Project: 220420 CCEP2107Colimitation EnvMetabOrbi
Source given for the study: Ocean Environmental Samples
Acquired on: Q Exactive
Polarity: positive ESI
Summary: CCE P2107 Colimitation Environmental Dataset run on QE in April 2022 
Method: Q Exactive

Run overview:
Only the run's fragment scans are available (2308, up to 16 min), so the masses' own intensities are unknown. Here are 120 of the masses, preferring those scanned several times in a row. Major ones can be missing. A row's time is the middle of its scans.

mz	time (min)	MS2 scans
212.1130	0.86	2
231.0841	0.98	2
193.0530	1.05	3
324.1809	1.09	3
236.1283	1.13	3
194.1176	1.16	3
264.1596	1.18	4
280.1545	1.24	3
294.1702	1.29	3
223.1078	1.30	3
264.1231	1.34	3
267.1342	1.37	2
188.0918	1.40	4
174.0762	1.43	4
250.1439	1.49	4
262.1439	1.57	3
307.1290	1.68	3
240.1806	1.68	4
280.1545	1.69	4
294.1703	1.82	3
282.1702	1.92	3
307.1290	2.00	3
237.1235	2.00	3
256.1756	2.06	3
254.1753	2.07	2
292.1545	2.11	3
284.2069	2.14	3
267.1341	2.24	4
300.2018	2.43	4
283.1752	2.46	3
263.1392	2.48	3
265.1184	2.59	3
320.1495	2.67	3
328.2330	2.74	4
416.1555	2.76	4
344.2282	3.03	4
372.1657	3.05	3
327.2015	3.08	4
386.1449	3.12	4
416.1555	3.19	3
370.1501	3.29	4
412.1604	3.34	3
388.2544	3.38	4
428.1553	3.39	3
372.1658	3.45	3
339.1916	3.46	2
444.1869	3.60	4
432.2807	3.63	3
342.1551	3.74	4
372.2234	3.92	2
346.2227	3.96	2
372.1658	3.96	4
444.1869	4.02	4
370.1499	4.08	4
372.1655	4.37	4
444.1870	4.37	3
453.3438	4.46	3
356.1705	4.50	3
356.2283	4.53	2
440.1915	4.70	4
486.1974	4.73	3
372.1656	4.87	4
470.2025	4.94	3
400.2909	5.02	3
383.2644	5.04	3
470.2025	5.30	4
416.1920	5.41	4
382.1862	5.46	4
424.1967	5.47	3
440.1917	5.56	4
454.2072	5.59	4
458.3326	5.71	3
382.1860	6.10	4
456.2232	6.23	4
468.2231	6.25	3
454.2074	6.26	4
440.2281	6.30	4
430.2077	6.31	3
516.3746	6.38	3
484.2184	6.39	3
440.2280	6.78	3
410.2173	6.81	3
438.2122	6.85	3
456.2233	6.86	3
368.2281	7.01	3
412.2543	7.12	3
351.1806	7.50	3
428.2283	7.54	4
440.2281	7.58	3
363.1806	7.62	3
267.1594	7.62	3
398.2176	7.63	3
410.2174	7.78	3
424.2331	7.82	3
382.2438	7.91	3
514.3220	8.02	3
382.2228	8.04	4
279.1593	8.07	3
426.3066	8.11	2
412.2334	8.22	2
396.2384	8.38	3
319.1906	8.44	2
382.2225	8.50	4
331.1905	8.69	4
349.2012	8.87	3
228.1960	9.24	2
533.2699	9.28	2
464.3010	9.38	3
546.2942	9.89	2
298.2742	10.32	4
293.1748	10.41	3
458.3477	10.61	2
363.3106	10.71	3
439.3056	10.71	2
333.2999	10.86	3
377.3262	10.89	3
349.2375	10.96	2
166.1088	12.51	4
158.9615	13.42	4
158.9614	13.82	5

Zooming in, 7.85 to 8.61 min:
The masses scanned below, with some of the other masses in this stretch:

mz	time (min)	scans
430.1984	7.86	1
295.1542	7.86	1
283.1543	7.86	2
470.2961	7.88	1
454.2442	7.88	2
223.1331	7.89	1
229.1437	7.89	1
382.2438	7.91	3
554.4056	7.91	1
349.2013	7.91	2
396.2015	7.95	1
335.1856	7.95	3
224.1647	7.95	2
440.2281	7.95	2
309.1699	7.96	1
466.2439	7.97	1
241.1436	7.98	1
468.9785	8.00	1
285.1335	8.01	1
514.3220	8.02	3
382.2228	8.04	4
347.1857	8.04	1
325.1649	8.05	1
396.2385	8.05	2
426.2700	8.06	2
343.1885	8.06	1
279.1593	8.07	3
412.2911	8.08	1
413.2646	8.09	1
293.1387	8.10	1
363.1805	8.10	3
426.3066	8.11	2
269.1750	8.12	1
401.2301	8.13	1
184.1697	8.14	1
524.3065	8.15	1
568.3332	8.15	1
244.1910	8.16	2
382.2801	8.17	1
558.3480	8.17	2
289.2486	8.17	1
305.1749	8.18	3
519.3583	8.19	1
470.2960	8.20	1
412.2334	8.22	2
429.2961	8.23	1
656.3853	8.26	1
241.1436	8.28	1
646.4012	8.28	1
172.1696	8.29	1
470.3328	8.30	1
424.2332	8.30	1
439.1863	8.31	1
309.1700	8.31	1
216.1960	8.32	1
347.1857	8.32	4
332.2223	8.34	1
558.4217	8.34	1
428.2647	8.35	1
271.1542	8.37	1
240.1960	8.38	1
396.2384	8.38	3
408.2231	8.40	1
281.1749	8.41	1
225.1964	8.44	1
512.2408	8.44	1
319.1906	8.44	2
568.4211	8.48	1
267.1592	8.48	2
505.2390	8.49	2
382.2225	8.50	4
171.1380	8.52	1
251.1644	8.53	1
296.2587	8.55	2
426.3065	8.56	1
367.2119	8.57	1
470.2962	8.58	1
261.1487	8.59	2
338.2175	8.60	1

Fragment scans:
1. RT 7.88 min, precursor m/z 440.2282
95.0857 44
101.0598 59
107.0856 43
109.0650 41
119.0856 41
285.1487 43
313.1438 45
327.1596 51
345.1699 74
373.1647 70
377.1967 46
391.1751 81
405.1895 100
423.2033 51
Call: Likely formula C22H30O8 ([M+NH4]+, ion C22H34NO8+).
Peak formulas, by exact mass:
  95.0857 C7H11+
  101.0598 C5H9O2+
  107.0856 C8H11+
  109.0650 C7H9O+
  119.0856 C9H11+
  313.1438 C19H21O4+
  327.1596 C20H23O4+
  345.1699 C20H25O5+
  373.1647 C21H25O6+
  377.1967 C21H29O6+ (CH5NO2 lost)
  391.1751 C21H27O7+

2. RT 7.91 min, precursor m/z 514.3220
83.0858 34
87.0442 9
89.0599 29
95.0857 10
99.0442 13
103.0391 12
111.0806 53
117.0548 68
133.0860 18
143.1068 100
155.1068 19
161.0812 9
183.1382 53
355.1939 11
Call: Likely formula C23H44O11 ([M+NH4]+, ion C23H48NO11+). Class: Carboxylic acids and derivatives. A better scan would help confirm this.
Peak formulas, by exact mass:
  83.0858 C6H11+
  87.0442 C4H7O2+
  89.0599 C4H9O2+
  95.0857 C7H11+
  99.0442 C5H7O2+
  103.0391 C4H7O3+
  111.0806 C7H11O+
  117.0548 C5H9O3+
  133.0860 C6H13O3+
  143.1068 C8H15O2+
  155.1068 C9H15O2+
  161.0812 C7H13O4+
  183.1382 C11H19O2+

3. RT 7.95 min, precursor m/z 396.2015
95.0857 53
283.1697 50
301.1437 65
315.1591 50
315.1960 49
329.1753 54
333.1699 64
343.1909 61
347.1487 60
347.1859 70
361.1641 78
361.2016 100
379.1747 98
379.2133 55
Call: Likely formula C20H26O7 ([M+NH4]+, ion C20H30NO7+).
Peak formulas, by exact mass:
  95.0857 C7H11+
  283.1697 C19H23O2+
  301.1437 C18H21O4+
  315.1591 C19H23O4+
  333.1699 C19H25O5+ (CH5NO2 lost)
  347.1487 C19H23O6+
  361.1641 C20H25O6+ (H2O + NH3 lost)
  379.1747 C20H27O7+ (NH3 lost)

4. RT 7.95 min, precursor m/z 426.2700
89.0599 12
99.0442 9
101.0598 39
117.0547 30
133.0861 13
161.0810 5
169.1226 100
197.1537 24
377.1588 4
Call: Likely formula C19H36O9 ([M+NH4]+, ion C19H40NO9+).
Peak formulas, by exact mass:
  89.0599 C4H9O2+
  99.0442 C5H7O2+
  101.0598 C5H9O2+
  117.0547 C5H9O3+
  133.0861 C6H13O3+
  161.0810 C7H13O4+
  169.1226 C10H17O2+
  197.1537 C12H21O2+

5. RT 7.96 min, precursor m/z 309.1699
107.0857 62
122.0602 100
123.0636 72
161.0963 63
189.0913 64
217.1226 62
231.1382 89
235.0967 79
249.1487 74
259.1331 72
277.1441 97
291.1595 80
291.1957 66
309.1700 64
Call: Likely formula C17H24O5 ([M+H]+, ion C17H25O5+).
Peak formulas, by exact mass:
  107.0857 C8H11+
  161.0963 C11H13O+ (C6H12O4 lost)
  189.0913 C12H13O2+ (C5H12O3 lost)
  217.1226 C14H17O2+ (C3H8O3 lost)
  231.1382 C15H19O2+ (C2H6O3 lost)
  235.0967 C13H15O4+ (C4H10O lost)
  249.1487 C15H21O3+ (C2H4O2 lost)
  259.1331 C16H19O3+
  277.1441 C16H21O4+ (CH4O lost)
  291.1595 C17H23O4+ (H2O lost)
  309.1700 C17H25O5+ (precursor)
Structure candidates for C17H24O5 [M+H]+, most likely first:
  COC1C2=C(C)C(=O)OC2(OC)CC23OC2CCC(C)C13C (in silico), p=0.05
  C=CCC1C(=O)OC2OC3(C)CCC4C(C)CCC1C24OO3, p=0.04
  COC(=O)C1=C(C)C2CCC(C)C3CCC4(C)OC(O1)C23O4, p=0.04
  not listed, p=0.87

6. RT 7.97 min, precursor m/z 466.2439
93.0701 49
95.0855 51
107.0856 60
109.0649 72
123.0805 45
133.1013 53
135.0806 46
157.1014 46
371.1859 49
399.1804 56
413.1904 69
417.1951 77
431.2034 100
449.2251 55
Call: Likely formula C24H32O8 ([M+NH4]+, ion C24H36NO8+).
Peak formulas, by exact mass:
  93.0701 C7H9+
  95.0855 C7H11+
  107.0856 C8H11+
  109.0649 C7H9O+
  123.0805 C8H11O+
  133.1013 C10H13+
  135.0806 C9H11O+
  157.1014 C12H13+
  371.1859 C22H27O5+
  399.1804 C23H27O6+

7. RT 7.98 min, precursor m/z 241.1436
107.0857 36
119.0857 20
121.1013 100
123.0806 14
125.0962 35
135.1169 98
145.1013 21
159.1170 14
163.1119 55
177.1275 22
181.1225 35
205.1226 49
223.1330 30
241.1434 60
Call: Likely formula C13H20O4 ([M+H]+, ion C13H21O4+).
Peak formulas, by exact mass:
  107.0857 C8H11+ (C5H10O4 lost)
  119.0857 C9H11+ (C4H10O4 lost)
  121.1013 C9H13+ (C4H8O4 lost)
  123.0806 C8H11O+ (C5H10O3 lost)
  125.0962 C8H13O+ (C5H8O3 lost)
  135.1169 C10H15+ (C3H6O4 lost)
  145.1013 C11H13+
  159.1170 C12H15+
  163.1119 C11H15O+ (C2H6O3 lost)
  177.1275 C12H17O+ (CH2O2 + H2O lost)
  181.1225 C11H17O2+ (C2H4O2 lost)
  205.1226 C13H17O2+ (2 H2O lost)
  223.1330 C13H19O3+ (H2O lost)
  241.1434 C13H21O4+ (precursor)

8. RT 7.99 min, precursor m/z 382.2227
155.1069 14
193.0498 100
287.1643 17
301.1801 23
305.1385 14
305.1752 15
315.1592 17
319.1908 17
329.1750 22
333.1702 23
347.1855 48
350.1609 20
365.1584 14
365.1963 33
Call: Likely formula C20H28O6 ([M+NH4]+, ion C20H32NO6+).
Peak formulas, by exact mass:
  155.1069 C9H15O2+
  193.0498 C10H9O4+ (C10H23NO2 lost)
  287.1643 C18H23O3+
  301.1801 C19H25O3+
  305.1385 C17H21O5+
  305.1752 C18H25O4+ (C2H7NO2 lost)
  315.1592 C19H23O4+
  319.1908 C19H27O4+ (CH5NO2 lost)
  329.1750 C20H25O4+ (2 H2O + NH3 lost)
  333.1702 C19H25O5+
  347.1855 C20H27O5+ (H2O + NH3 lost)
  365.1963 C20H29O6+ (NH3 lost)

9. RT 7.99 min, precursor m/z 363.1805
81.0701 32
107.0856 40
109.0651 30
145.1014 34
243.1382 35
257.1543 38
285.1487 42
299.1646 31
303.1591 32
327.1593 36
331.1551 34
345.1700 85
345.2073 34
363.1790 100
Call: Composition C20H27O6+; not identified further.
Peak formulas, by exact mass:
  81.0701 C6H9+
  107.0856 C8H11+
  109.0651 C7H9O+
  145.1014 C11H13+
  243.1382 C16H19O2+ (C4H8O4 lost)
  257.1543 C17H21O2+ (C3H6O4 lost)
  285.1487 C18H21O3+ (C2H6O3 lost)
  299.1646 C19H23O3+ (CH2O2 + H2O lost)
  303.1591 C18H23O4+ (C2H4O2 lost)
  327.1593 C20H23O4+ (2 H2O lost)
  331.1551 C19H23O5+ (CH4O lost)
  345.1700 C20H25O5+ (H2O lost)
  363.1790 C20H27O6+ (precursor)

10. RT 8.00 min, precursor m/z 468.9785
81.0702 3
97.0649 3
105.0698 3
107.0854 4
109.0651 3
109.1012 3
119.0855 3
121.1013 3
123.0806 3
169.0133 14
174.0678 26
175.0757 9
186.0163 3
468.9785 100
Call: Low-mass fragments fit 123.0806 C8H11O+, 121.1013 C9H13+, 119.0855 C9H11+, 109.1012 C8H13+, 109.0651 C7H9O+, 107.0854 C8H11+, 105.0698 C8H9+, 97.0649 C6H9O+, 81.0702 C6H9+.

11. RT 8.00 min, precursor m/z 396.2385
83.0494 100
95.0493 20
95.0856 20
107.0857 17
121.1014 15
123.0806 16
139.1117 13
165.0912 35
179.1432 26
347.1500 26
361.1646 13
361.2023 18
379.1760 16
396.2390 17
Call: Composition C21H34NO6+; not identified further.
Peak formulas, by exact mass:
  83.0494 C5H7O+
  95.0493 C6H7O+
  95.0856 C7H11+
  107.0857 C8H11+
  121.1014 C9H13+
  123.0806 C8H11O+
  139.1117 C9H15O+
  165.0912 C10H13O2+
  179.1432 C12H19O+
  361.2023 C21H29O5+ (H2O + NH3 lost)
  396.2390 C21H34NO6+ (precursor)

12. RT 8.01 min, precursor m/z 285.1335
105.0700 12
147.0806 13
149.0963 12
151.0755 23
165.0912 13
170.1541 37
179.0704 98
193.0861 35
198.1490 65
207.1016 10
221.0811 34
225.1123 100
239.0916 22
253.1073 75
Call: Likely formula C14H20O6 ([M+H]+, ion C14H21O6+).
Peak formulas, by exact mass:
  105.0700 C8H9+ (C6H12O6 lost)
  147.0806 C10H11O+ (C4H10O5 lost)
  149.0963 C10H13O+ (C4H8O5 lost)
  151.0755 C9H11O2+ (C5H10O4 lost)
  165.0912 C10H13O2+ (C4H8O4 lost)
  179.0704 C10H11O3+ (C4H10O3 lost)
  193.0861 C11H13O3+ (C3H8O3 lost)
  207.1016 C12H15O3+ (C2H6O3 lost)
  221.0811 C12H13O4+
  225.1123 C12H17O4+ (C2H4O2 lost)
  239.0916 C12H15O5+ (C2H6O lost)
  253.1073 C13H17O5+ (CH4O lost)

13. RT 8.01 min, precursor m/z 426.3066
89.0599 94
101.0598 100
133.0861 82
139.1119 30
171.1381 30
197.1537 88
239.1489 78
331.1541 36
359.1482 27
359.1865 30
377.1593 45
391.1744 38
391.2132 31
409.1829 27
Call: Likely formula C20H40O8 ([M+NH4]+, ion C20H44NO8+).
Peak formulas, by exact mass:
  89.0599 C4H9O2+
  101.0598 C5H9O2+
  133.0861 C6H13O3+
  139.1119 C9H15O+
  171.1381 C10H19O2+
  197.1537 C12H21O2+
  239.1489 C10H23O6+ (C10H21NO2 lost)

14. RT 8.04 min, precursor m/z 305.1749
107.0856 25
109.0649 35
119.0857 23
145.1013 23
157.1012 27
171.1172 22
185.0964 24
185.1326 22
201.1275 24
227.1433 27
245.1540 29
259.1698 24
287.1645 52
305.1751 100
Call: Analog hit: parthenolide | C=C1C(=O)OC2C1CCC(C)=CCCC1(C)OC21 | [M+H]+ | delta +56.0262 | +C3H4O. So [M+H]+ of C18H24O4. The scaffold is a hypothesis.
Peak formulas, by exact mass:
  107.0856 C8H11+ (C10H14O4 lost)
  109.0649 C7H9O+ (C11H16O3 lost)
  119.0857 C9H11+ (C9H14O4 lost)
  145.1013 C11H13+ (C7H12O4 lost)
  157.1012 C12H13+ (C6H12O4 lost)
  171.1172 C13H15+ (C5H10O4 lost)
  185.0964 C13H13O+ (C5H12O3 lost)
  185.1326 C14H17+ (C4H8O4 lost)
  201.1275 C14H17O+ (C4H8O3 lost)
  227.1433 C16H19O+ (C2H6O3 lost)
  245.1540 C16H21O2+ (C2H4O2 lost)
  259.1698 C17H23O2+ (CH2O2 lost)
  287.1645 C18H23O3+ (H2O lost)
  305.1751 C18H25O4+ (precursor)

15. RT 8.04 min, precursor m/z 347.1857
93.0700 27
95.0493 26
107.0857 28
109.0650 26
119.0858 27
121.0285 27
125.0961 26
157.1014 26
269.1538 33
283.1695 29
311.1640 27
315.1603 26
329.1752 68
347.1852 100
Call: Composition C20H27O5+; not identified further.
Peak formulas, by exact mass:
  93.0700 C7H9+
  95.0493 C6H7O+
  107.0857 C8H11+
  109.0650 C7H9O+
  119.0858 C9H11+
  121.0285 C7H5O2+
  125.0961 C8H13O+
  157.1014 C12H13+ (C8H14O5 lost)
  269.1538 C18H21O2+ (C2H6O3 lost)
  283.1695 C19H23O2+ (CH2O2 + H2O lost)
  311.1640 C20H23O3+ (2 H2O lost)
  315.1603 C19H23O4+ (CH4O lost)
  329.1752 C20H25O4+ (H2O lost)
  347.1852 C20H27O5+ (precursor)

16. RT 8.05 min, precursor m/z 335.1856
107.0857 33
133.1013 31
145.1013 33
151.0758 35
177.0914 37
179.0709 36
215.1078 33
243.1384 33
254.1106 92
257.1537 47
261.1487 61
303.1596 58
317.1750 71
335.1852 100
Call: Composition C19H27O5+; not identified further.
Peak formulas, by exact mass:
  107.0857 C8H11+
  133.1013 C10H13+
  145.1013 C11H13+ (C8H14O5 lost)
  151.0758 C9H11O2+ (C10H16O3 lost)
  177.0914 C11H13O2+ (C8H14O3 lost)
  179.0709 C10H11O3+ (C9H16O2 lost)
  215.1078 C14H15O2+ (C5H12O3 lost)
  243.1384 C16H19O2+ (C3H8O3 lost)
  257.1537 C17H21O2+ (C2H6O3 lost)
  261.1487 C16H21O3+ (C3H6O2 lost)
  303.1596 C18H23O4+ (CH4O lost)
  317.1750 C19H25O4+ (H2O lost)
  335.1852 C19H27O5+ (precursor)

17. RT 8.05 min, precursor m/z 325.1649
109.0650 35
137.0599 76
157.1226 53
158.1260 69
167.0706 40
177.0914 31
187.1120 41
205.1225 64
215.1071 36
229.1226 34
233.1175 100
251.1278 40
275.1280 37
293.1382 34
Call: Likely formula C17H24O6 ([M+H]+, ion C17H25O6+).
Peak formulas, by exact mass:
  109.0650 C7H9O+
  137.0599 C8H9O2+ (C9H16O4 lost)
  157.1226 C9H17O2+ (C8H8O4 lost)
  167.0706 C9H11O3+ (C8H14O3 lost)
  177.0914 C11H13O2+ (C6H12O4 lost)
  187.1120 C13H15O+ (C4H10O5 lost)
  205.1225 C13H17O2+ (C4H8O4 lost)
  215.1071 C14H15O2+
  229.1226 C15H17O2+
  233.1175 C14H17O3+ (C3H8O3 lost)
  251.1278 C14H19O4+ (C3H6O2 lost)
  275.1280 C16H19O4+
  293.1382 C16H21O5+ (CH4O lost)

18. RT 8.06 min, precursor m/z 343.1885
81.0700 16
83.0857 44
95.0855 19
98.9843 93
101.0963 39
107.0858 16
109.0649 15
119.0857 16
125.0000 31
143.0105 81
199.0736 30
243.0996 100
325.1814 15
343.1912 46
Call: Likely formula C14H31O7P ([M+H]+, ion C14H32O7P+). A better scan would help confirm this.
Peak formulas, by exact mass:
  81.0700 C6H9+
  83.0857 C6H11+
  95.0855 C7H11+
  98.9843 H4O4P+
  101.0963 C6H13O+
  107.0858 C8H11+
  109.0649 C7H9O+
  119.0857 C9H11+
  125.0000 C2H6O4P+
  143.0105 C2H8O5P+
  199.0736 C6H16O5P+ (C8H16O2 lost)
  243.0996 C8H20O6P+ (C6H12O lost)
  343.1912 C14H32O7P+ (precursor)
Structure candidates for C14H31O7P [M+H]+, most likely first:
  bis(2-butoxyethyl) 2-hydroxyethyl phosphate, CCCCOCCOP(=O)(OCCO)OCCOCCCC, p=0.13
  not listed, p=0.87

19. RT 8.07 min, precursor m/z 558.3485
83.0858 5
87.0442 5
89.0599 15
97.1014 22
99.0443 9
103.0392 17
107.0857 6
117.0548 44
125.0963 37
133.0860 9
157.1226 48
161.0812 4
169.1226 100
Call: Likely formula C25H48O12 ([M+NH4]+, ion C25H52NO12+). Class: Carboxylic acids and derivatives.
Peak formulas, by exact mass:
  83.0858 C6H11+
  87.0442 C4H7O2+
  89.0599 C4H9O2+
  97.1014 C7H13+
  99.0443 C5H7O2+
  103.0392 C4H7O3+
  107.0857 C8H11+
  117.0548 C5H9O3+
  125.0963 C8H13O+
  133.0860 C6H13O3+
  157.1226 C9H17O2+
  161.0812 C7H13O4+
  169.1226 C10H17O2+

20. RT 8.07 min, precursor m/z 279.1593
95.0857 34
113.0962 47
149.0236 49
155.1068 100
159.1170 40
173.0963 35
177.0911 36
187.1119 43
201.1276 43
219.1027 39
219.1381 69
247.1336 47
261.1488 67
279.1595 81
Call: Likely formula C16H22O4 ([M+H]+, ion C16H23O4+).
Peak formulas, by exact mass:
  95.0857 C7H11+ (C9H12O4 lost)
  113.0962 C7H13O+ (C9H10O3 lost)
  149.0236 C8H5O3+ (C8H18O lost)
  155.1068 C9H15O2+ (C7H8O2 lost)
  159.1170 C12H15+ (C4H8O4 lost)
  173.0963 C12H13O+ (C4H10O3 lost)
  177.0911 C11H13O2+ (C5H10O2 lost)
  187.1119 C13H15O+ (C3H8O3 lost)
  201.1276 C14H17O+ (C2H6O3 lost)
  219.1027 C13H15O3+ (C3H8O lost)
  219.1381 C14H19O2+ (C2H4O2 lost)
  247.1336 C15H19O3+ (CH4O lost)
  261.1488 C16H21O3+ (H2O lost)
  279.1595 C16H23O4+ (precursor)

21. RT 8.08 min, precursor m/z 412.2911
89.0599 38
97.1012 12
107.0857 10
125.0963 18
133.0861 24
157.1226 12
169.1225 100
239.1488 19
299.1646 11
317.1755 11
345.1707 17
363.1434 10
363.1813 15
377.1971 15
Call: Likely formula C19H38O8 ([M+NH4]+, ion C19H42NO8+). Class: Fatty Acyls.
Peak formulas, by exact mass:
  89.0599 C4H9O2+
  97.1012 C7H13+
  107.0857 C8H11+
  125.0963 C8H13O+
  133.0861 C6H13O3+
  157.1226 C9H17O2+
  169.1225 C10H17O2+
  239.1488 C10H23O6+ (C9H19NO2 lost)

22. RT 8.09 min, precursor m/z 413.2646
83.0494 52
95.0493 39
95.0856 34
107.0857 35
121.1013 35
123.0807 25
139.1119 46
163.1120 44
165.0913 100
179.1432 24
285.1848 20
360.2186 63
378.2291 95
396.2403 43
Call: Likely formula C21H33NO6 ([M+NH4]+, ion C21H37N2O6+).
Peak formulas, by exact mass:
  83.0494 C5H7O+
  95.0493 C6H7O+
  95.0856 C7H11+
  107.0857 C8H11+
  121.1013 C9H13+
  123.0807 C8H11O+
  139.1119 C9H15O+
  163.1120 C11H15O+
  165.0913 C10H13O2+
  179.1432 C12H19O+
  285.1848 C19H25O2+
  378.2291 C21H32NO5+ (H2O + NH3 lost)

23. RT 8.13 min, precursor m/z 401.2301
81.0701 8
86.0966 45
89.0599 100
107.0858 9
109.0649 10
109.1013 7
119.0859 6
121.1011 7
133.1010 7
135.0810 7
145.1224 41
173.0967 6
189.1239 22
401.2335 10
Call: Low-mass fragments fit 145.1224 C8H17O2+, 135.0810 C9H11O+, 133.1010 C10H13+, 121.1011 C9H13+, 119.0859 C9H11+, 109.1013 C8H13+, 109.0649 C7H9O+, 107.0858 C8H11+, 89.0599 C4H9O2+, 86.0966 C5H12N+, 81.0701 C6H9+. Often a marker: 89.0599 (polyethylene glycol unit), 86.0966 (leucine or isoleucine immonium); isomers are possible.

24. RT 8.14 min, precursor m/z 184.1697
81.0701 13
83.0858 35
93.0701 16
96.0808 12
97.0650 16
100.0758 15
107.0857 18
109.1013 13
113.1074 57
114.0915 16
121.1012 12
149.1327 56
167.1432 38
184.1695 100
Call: Composition C11H22NO+; not identified further.
Peak formulas, by exact mass:
  81.0701 C6H9+ (C5H13NO lost)
  83.0858 C6H11+ (C5H11NO lost)
  93.0701 C7H9+
  96.0808 C6H10N+ (C5H12O lost)
  97.0650 C6H9O+ (C5H13N lost)
  100.0758 C5H10NO+ (C6H12 lost)
  107.0857 C8H11+
  109.1013 C8H13+ (C3H9NO lost)
  114.0915 C6H12NO+ (C5H10 lost)
  121.1012 C9H13+
  149.1327 C11H17+ (H2O + NH3 lost)
  167.1432 C11H19O+ (NH3 lost)
  184.1695 C11H22NO+ (precursor)
Structure candidates for C11H23NO2 [M+H-H2O]+, most likely first:
  3-hydroxyundecanamide, CCCCCCCCC(O)CC(N)=O, p=0.05
  not listed, p=0.95

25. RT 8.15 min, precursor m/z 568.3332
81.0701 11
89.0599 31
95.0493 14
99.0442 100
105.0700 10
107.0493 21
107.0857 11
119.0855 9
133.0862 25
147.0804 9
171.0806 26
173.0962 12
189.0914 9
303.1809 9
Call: Likely formula C26H46O12 ([M+NH4]+, ion C26H50NO12+).
Peak formulas, by exact mass:
  81.0701 C6H9+
  89.0599 C4H9O2+
  95.0493 C6H7O+
  99.0442 C5H7O2+
  105.0700 C8H9+
  107.0493 C7H7O+
  107.0857 C8H11+
  119.0855 C9H11+
  133.0862 C6H13O3+
  147.0804 C10H11O+
  171.0806 C12H11O+
  173.0962 C12H13O+
  189.0914 C12H13O2+
  303.1809 C15H27O6+

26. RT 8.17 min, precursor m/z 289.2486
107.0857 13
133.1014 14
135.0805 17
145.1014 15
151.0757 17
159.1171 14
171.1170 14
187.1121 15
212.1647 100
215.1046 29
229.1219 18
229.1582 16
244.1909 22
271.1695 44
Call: Ion formula probably C15H33N2O3+. A better scan would help confirm this.
Peak formulas, by exact mass:
  107.0857 C8H11+
  133.1014 C10H13+
  135.0805 C9H11O+
  145.1014 C11H13+
  151.0757 C9H11O2+
  212.1647 C12H22NO2+
  244.1909 C13H26NO3+ (C2H7N lost)

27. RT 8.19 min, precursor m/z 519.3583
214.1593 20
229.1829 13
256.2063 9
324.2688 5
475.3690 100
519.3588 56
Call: Likely formula C33H46N2O3 ([M+H]+, ion C33H47N2O3+).
Peak formulas, by exact mass:
  214.1593 C15H20N+
  229.1829 C16H23N+•
  256.2063 C18H26N+
  324.2688 C23H34N+ (C10H13NO3 lost)
  475.3690 C32H47N2O+ (CO2 lost)
  519.3588 C33H47N2O3+ (precursor)

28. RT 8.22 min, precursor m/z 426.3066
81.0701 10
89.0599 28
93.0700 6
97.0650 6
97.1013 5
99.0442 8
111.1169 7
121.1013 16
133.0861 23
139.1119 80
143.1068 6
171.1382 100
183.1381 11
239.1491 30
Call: Likely formula C20H40O8 ([M+NH4]+, ion C20H44NO8+).
Peak formulas, by exact mass:
  81.0701 C6H9+
  89.0599 C4H9O2+
  93.0700 C7H9+
  97.0650 C6H9O+
  97.1013 C7H13+
  99.0442 C5H7O2+
  111.1169 C8H15+
  121.1013 C9H13+
  133.0861 C6H13O3+
  139.1119 C9H15O+
  143.1068 C8H15O2+
  171.1382 C10H19O2+
  183.1381 C11H19O2+
  239.1491 C10H23O6+ (C10H21NO2 lost)

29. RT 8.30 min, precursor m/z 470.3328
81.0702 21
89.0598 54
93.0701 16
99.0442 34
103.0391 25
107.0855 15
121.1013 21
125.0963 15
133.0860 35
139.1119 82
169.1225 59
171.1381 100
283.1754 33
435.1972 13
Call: Likely formula C22H44O9 ([M+NH4]+, ion C22H48NO9+). A better scan would help confirm this.
Peak formulas, by exact mass:
  81.0702 C6H9+
  89.0598 C4H9O2+
  93.0701 C7H9+
  99.0442 C5H7O2+
  103.0391 C4H7O3+
  107.0855 C8H11+
  121.1013 C9H13+
  125.0963 C8H13O+
  133.0860 C6H13O3+
  139.1119 C9H15O+
  169.1225 C10H17O2+
  171.1381 C10H19O2+
  283.1754 C12H27O7+ (C10H21NO2 lost)

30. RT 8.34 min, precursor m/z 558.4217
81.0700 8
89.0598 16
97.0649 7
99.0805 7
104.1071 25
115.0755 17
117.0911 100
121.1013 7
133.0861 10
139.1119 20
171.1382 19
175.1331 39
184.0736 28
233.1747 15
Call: Composition C27H60NO10+; not identified further. Class: Organooxygen compounds.
Peak formulas, by exact mass:
  81.0700 C6H9+
  89.0598 C4H9O2+
  97.0649 C6H9O+
  99.0805 C6H11O+
  115.0755 C6H11O2+
  117.0911 C6H13O2+
  121.1013 C9H13+
  133.0861 C6H13O3+
  139.1119 C9H15O+
  171.1382 C10H19O2+
  175.1331 C9H19O3+
  233.1747 C12H25O4+

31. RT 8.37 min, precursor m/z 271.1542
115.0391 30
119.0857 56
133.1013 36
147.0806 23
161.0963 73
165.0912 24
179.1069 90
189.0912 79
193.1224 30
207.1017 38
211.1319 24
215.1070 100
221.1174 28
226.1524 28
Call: Composition C14H23O5+; not identified further.
Peak formulas, by exact mass:
  115.0391 C5H7O3+ (C9H16O2 lost)
  119.0857 C9H11+ (C5H12O5 lost)
  133.1013 C10H13+ (C4H10O5 lost)
  147.0806 C10H11O+
  161.0963 C11H13O+
  165.0912 C10H13O2+ (C4H10O3 lost)
  179.1069 C11H15O2+ (C3H8O3 lost)
  189.0912 C12H13O2+
  193.1224 C12H17O2+ (C2H6O3 lost)
  207.1017 C12H15O3+
  221.1174 C13H17O3+

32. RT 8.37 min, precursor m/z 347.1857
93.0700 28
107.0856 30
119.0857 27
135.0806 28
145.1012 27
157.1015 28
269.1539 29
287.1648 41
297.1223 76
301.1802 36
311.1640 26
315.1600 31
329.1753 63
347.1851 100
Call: Composition C20H27O5+; not identified further.
Peak formulas, by exact mass:
  93.0700 C7H9+
  107.0856 C8H11+
  119.0857 C9H11+
  135.0806 C9H11O+
  145.1012 C11H13+
  157.1015 C12H13+ (C8H14O5 lost)
  269.1539 C18H21O2+ (C2H6O3 lost)
  287.1648 C18H23O3+ (C2H4O2 lost)
  301.1802 C19H25O3+ (CH2O2 lost)
  311.1640 C20H23O3+ (2 H2O lost)
  315.1600 C19H23O4+ (CH4O lost)
  329.1753 C20H25O4+ (H2O lost)
  347.1851 C20H27O5+ (precursor)

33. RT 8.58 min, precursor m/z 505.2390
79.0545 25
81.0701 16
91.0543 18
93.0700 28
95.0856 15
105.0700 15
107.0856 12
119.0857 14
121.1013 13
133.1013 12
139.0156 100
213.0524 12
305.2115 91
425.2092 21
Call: Ion formula probably C25H38NaO9+. This ion alone may not settle the call.
Peak formulas, by exact mass:
  79.0545 C6H7+
  81.0701 C6H9+
  91.0543 C7H7+
  93.0700 C7H9+
  95.0856 C7H11+
  105.0700 C8H9+
  107.0856 C8H11+
  119.0857 C9H11+
  121.1013 C9H13+
  133.1013 C10H13+
  213.0524 C11H10NaO3+
  305.2115 C19H29O3+

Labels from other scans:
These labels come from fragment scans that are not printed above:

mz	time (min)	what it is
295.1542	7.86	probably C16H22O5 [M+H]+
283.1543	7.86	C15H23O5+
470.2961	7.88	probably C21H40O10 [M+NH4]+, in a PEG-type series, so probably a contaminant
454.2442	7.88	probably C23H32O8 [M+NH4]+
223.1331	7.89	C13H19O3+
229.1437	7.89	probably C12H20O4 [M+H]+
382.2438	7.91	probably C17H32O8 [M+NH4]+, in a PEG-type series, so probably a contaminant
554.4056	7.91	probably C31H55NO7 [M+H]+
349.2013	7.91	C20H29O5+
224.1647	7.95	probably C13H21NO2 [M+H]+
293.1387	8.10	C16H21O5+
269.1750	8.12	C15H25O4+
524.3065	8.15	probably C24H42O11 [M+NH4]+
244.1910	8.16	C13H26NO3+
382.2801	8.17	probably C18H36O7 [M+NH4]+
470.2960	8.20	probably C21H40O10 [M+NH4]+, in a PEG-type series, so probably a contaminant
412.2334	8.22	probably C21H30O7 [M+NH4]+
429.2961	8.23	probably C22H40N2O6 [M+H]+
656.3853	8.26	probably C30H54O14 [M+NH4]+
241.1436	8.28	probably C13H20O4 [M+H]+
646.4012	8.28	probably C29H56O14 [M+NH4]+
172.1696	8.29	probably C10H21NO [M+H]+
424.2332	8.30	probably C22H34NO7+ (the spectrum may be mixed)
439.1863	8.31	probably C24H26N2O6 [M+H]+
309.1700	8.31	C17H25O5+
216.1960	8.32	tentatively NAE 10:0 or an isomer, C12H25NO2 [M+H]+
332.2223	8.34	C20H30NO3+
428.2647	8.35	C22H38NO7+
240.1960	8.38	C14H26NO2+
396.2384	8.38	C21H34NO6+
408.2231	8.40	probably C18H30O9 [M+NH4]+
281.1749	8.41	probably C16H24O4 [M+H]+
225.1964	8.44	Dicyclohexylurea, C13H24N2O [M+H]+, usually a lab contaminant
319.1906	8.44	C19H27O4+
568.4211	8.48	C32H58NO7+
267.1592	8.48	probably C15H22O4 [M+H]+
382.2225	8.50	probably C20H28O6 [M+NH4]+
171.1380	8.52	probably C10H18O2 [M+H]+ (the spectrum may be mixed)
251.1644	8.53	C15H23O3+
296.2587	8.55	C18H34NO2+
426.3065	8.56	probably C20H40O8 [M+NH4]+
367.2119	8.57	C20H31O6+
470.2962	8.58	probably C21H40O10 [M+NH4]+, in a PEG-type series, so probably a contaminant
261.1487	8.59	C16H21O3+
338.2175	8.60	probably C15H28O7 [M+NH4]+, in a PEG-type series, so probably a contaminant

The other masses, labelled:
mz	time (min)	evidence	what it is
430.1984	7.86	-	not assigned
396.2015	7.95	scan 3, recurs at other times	probably C20H26O7 [M+NH4]+ (perhaps background, or a peak's tail)
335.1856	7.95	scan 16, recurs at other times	C19H27O5+ (perhaps background, or a peak's tail)
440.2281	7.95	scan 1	probably C22H30O8 [M+NH4]+
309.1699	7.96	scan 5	probably C17H24O5 [M+H]+
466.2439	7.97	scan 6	probably C24H32O8 [M+NH4]+
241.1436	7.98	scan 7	probably C13H20O4 [M+H]+
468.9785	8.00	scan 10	not assigned
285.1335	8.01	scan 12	probably C14H20O6 [M+H]+
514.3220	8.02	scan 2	probably C23H44O11 [M+NH4]+, in a PEG-type series, so probably a contaminant
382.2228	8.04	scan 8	probably C20H28O6 [M+NH4]+
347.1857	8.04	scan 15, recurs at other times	C20H27O5+ (perhaps background, or a peak's tail)
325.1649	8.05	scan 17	probably C17H24O6 [M+H]+
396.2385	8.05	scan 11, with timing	probably [M+H]+ of the molecule that gives 413.2646 (C21H33NO6)
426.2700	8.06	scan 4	probably C19H36O9 [M+NH4]+, in a PEG-type series, so probably a contaminant
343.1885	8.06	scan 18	probably C14H31O7P [M+H]+
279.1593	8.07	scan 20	probably C16H22O4 [M+H]+
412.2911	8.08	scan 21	probably C19H38O8 [M+NH4]+
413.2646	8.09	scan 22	probably C21H33NO6 [M+NH4]+
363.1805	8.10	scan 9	C20H27O6+
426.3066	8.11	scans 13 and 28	probably C20H40O8 [M+NH4]+
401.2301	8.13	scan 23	not assigned
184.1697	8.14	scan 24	C11H22NO+
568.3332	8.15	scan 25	probably C26H46O12 [M+NH4]+
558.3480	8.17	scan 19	probably C25H48O12 [M+NH4]+, in a PEG-type series, so probably a contaminant
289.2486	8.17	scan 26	tentatively C15H33N2O3+
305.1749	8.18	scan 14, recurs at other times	probably C18H24O4 [M+H]+ (perhaps background, or a peak's tail)
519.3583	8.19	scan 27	probably C33H46N2O3 [M+H]+
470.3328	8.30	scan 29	probably C22H44O9 [M+NH4]+
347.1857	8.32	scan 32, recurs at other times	C20H27O5+ (perhaps background, or a peak's tail)
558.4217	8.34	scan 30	C27H60NO10+
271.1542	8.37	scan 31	C14H23O5+
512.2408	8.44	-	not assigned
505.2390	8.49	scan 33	tentatively C25H38NaO9+

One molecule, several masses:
- At 8.09 min, 2 masses probably come from one molecule, C21H33NO6: 413.2646 [M+NH4]+ and 396.2385 [M+H]+.